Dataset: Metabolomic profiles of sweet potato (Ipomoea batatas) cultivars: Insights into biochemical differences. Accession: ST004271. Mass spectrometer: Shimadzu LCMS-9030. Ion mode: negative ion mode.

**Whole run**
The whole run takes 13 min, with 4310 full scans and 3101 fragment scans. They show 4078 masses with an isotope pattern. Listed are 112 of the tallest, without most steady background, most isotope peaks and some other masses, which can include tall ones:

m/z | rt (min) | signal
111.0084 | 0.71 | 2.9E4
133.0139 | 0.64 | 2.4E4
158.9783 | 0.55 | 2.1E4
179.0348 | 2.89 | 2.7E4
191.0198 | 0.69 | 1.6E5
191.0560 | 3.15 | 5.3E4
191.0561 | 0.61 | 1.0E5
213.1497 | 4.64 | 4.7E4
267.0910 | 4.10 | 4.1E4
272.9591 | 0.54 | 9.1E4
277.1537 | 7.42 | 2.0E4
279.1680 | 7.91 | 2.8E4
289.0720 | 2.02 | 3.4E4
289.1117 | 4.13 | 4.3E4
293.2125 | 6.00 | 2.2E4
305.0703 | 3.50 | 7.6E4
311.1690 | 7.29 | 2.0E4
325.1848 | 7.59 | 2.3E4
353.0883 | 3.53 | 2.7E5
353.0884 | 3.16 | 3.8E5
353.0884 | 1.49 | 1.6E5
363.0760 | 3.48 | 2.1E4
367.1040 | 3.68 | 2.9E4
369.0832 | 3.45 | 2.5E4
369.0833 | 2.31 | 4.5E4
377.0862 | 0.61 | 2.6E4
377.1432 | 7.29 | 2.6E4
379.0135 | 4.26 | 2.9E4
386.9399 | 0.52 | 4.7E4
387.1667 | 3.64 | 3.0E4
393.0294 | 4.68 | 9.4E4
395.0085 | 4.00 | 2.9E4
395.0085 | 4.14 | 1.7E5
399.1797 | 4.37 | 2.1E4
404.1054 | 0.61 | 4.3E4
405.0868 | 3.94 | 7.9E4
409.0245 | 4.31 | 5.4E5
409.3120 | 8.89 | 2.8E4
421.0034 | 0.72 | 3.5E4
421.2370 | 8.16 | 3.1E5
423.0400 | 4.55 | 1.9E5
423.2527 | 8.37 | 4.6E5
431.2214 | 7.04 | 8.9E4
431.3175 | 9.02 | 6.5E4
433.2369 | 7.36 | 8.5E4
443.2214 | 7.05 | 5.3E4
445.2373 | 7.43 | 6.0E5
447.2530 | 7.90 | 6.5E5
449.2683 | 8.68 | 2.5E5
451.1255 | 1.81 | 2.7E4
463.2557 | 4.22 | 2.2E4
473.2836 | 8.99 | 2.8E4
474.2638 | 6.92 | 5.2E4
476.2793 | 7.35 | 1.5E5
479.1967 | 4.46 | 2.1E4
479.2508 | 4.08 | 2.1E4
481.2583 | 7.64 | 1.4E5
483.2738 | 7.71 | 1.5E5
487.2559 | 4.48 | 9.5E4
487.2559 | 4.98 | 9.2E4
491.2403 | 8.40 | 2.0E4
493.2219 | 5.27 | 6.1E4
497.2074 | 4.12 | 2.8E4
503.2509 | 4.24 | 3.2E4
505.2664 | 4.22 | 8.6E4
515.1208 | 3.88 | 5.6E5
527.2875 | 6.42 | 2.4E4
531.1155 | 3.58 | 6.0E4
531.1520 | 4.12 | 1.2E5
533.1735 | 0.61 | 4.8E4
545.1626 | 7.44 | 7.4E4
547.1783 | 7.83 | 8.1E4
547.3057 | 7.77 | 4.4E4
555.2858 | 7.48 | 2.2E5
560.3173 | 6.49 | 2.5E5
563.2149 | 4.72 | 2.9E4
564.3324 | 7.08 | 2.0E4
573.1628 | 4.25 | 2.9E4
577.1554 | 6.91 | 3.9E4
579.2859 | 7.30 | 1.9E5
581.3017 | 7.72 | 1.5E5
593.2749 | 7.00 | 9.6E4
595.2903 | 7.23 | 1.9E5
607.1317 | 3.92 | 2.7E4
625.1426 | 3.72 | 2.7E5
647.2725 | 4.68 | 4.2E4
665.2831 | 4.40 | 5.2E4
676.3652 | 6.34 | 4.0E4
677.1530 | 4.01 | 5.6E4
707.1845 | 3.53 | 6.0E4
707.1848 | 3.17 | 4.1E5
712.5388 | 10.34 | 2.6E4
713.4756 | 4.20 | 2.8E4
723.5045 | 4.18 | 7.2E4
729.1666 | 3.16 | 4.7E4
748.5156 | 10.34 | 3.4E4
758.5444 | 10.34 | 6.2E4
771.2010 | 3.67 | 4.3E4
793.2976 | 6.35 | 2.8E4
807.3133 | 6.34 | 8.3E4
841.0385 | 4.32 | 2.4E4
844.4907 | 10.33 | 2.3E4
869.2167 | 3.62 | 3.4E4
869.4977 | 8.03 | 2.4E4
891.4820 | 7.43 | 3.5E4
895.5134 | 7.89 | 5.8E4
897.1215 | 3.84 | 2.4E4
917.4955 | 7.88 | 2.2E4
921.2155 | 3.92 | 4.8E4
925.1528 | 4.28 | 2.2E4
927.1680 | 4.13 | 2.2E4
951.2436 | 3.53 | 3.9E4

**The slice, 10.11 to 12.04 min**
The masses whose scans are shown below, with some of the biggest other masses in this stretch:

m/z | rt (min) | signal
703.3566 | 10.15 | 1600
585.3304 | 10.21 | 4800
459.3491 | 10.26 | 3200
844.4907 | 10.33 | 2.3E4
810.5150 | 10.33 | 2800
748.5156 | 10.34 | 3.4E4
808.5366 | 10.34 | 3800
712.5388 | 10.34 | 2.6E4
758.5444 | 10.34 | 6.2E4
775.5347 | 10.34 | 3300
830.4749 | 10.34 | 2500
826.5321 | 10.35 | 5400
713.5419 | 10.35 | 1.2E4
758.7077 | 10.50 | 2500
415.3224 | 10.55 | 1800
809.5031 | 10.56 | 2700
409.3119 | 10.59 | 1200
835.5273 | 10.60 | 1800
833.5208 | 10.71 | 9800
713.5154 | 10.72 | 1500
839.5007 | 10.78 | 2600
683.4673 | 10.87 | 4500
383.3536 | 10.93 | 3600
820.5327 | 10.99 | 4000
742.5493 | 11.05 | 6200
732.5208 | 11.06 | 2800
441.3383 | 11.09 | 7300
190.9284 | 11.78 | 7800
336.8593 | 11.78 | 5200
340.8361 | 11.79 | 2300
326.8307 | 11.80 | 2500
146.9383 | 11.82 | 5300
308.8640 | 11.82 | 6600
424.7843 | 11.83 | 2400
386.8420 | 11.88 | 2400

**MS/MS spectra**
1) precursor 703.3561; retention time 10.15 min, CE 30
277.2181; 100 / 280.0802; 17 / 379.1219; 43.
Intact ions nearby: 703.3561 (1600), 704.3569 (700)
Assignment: Ion formula probably C34H55O15-.

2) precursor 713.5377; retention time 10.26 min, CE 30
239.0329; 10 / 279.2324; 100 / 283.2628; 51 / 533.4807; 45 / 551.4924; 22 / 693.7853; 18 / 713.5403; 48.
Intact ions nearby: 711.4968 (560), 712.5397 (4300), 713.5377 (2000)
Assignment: Ion formula probably C44H73O7-. This scan alone may not settle the call.

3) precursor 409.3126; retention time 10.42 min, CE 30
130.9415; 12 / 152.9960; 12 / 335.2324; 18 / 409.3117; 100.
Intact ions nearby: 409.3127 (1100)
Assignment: Ion formula probably C28H41O2-. This scan alone may not settle the call.

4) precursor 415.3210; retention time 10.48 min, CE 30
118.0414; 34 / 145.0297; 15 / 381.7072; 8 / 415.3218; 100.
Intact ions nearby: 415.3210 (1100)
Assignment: C27H43O3-; most likely C27H44O3 as [M-H]-. No structure assigned. This scan alone may not settle the call. (p = 0.81).
Peaks: 118.0414 = C8H6O-•; 145.0297 = C9H5O2-; 415.3218 = C27H43O3- (precursor)
Ranked candidates for C27H44O3 [M-H]-: Octadecyl cis-p-coumarate, CCCCCCCCCCCCCCCCCCOC(=O)C=Cc1ccc(O)cc1 (0.41); not listed (0.59)

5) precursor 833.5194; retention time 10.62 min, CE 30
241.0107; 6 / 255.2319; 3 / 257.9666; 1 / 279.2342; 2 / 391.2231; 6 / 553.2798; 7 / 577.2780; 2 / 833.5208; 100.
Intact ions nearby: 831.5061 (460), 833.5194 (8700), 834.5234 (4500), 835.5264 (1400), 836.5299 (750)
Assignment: PI 16:0_18:2, C43H79O13P, [M-H]-; phosphatidylinositol by its class-specific fragments.
Peaks: 241.0107 = C6H10O8P-; 255.2319 = C16H31O2-; 577.2780 = C27H46O11P-; 833.5208 = C43H78O13P- (precursor)

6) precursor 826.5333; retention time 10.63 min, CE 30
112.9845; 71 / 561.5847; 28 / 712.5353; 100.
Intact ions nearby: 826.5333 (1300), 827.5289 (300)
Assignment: Ion formula probably C42H77NNaO13-. This ion alone may not settle the call. (p = 0.63)

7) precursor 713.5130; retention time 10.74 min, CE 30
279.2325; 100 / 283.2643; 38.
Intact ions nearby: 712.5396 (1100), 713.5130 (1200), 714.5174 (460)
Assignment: Lipid PA 37:2 (C40H75O8P, [M-H]-); chains and positions are not fixed. (p = 0.98).
Peaks: 279.2325 = C18H31O2-; 283.2643 = C18H35O2-

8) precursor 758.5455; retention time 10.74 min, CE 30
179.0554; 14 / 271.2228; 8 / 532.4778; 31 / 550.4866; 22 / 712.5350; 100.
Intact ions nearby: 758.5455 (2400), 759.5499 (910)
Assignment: The ion is C41H76NO11-. (p = 1.00). Likely class: Sphingolipids.
Peaks: 179.0554 = C6H11O6-; 712.5350 = C40H74NO9- loss of CH2O2

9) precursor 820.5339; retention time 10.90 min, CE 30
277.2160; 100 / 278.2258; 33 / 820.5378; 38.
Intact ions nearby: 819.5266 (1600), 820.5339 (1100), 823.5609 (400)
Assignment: Ion formula probably C43H79ClNO11-. This ion alone may not settle the call. (p = 0.75).
Peaks: 277.2160 = C18H29O2-; 278.2258 = C15H33ClNO-; 820.5378 = C43H79ClNO11- (precursor)

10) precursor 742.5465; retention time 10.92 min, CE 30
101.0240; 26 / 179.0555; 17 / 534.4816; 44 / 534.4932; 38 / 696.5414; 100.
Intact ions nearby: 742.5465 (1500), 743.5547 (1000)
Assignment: The ion is C41H76NO10-. (p = 0.99).
Peaks: 101.0240 = C4H5O3-; 179.0555 = C6H11O6-; 534.4816 = C38H62O-•; 696.5414 = C40H74NO8- loss of CH2O2

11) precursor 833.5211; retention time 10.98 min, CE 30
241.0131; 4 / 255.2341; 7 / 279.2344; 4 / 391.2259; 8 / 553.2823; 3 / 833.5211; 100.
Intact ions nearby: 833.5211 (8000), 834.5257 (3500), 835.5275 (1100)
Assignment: Level 3: PI 16:0_18:2 | C43H79O13P | [M-H]-. Chain lengths come from the fragments; sn-positions and double-bond positions are open.
Peaks: 391.2259 = C19H36O6P-; 833.5211 = C43H78O13P- (precursor)

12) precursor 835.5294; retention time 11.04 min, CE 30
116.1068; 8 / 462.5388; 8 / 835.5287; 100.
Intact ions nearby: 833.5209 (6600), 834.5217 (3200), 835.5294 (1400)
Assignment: Ion formula probably C43H78O13P-. The selected precursor is its M+2 isotope peak.

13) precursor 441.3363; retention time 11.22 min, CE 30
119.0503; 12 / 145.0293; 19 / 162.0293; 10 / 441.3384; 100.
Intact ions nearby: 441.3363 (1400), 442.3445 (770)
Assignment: C29H45O3-; most likely C29H46O3 as [M-H]-. No structure assigned. (p = 0.91).
Peaks: 119.0503 = C8H7O-; 145.0293 = C9H5O2-; 441.3384 = C29H45O3- (precursor)
Ranked candidates for C29H46O3 [M-H]-: CCCCCCCCC=CCCCCCCCCCCOC(=O)C=Cc1ccc(O)cc1 (in silico) (0.12); not listed (0.88)

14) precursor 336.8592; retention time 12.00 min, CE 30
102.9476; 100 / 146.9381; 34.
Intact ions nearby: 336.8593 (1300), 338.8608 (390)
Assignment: Likely inorganic or metal-containing ion. (p = 0.80)

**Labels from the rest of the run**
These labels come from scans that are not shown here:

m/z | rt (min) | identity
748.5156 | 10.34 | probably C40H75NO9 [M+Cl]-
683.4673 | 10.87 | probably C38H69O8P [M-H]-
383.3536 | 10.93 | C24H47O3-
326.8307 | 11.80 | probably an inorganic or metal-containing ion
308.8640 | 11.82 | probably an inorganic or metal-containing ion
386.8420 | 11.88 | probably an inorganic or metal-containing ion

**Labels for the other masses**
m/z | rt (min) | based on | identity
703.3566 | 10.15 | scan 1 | tentatively C34H55O15-
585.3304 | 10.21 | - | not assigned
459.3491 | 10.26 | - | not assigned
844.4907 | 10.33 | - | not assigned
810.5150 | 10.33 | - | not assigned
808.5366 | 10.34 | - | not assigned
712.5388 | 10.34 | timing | probably [M-H]- of the molecule that gives 748.5156 (C40H75NO9)
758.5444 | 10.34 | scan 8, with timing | probably [M+HCOO]- of the molecule that gives 748.5156 (C40H75NO9)
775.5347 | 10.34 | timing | probably [M+NO3]- of the molecule that gives 748.5156 (C40H75NO9)
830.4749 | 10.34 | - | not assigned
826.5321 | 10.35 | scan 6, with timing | tentatively C42H77NNaO13-, though it may just be [M+CF3COO]- of the molecule that gives 748.5156 (C40H75NO9)
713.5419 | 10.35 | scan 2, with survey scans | probably an isotope peak of 712.5388, and not the ion that its scan alone suggests
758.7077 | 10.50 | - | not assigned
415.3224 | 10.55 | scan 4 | probably C27H44O3 [M-H]-
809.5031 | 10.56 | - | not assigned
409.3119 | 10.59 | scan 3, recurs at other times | tentatively C28H41O2- (perhaps background, or a peak's tail)
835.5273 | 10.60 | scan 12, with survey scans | probably an isotope peak of 833.5208
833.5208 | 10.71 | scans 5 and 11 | PI 16:0_18:2, C43H79O13P [M-H]-
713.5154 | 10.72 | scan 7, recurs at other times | PA 37:2, C40H75O8P [M-H]- (perhaps background, or a peak's tail)
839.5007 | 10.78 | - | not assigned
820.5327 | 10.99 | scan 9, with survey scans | probably an isotope peak of 819.5287, and not the ion that its scan alone suggests
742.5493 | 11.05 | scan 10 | C41H76NO10-
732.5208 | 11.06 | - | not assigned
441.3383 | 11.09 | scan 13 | probably C29H46O3 [M-H]-
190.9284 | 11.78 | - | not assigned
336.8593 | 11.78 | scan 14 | probably an inorganic or metal-containing ion
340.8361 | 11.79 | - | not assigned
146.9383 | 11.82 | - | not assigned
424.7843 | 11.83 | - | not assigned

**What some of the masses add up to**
- At 10.34 min, 4 masses probably come from one molecule, C40H75NO9: 748.5156 [M+Cl]-, 712.5388 [M-H]-, 758.5444 [M+HCOO]- and 775.5347 [M+NO3]-.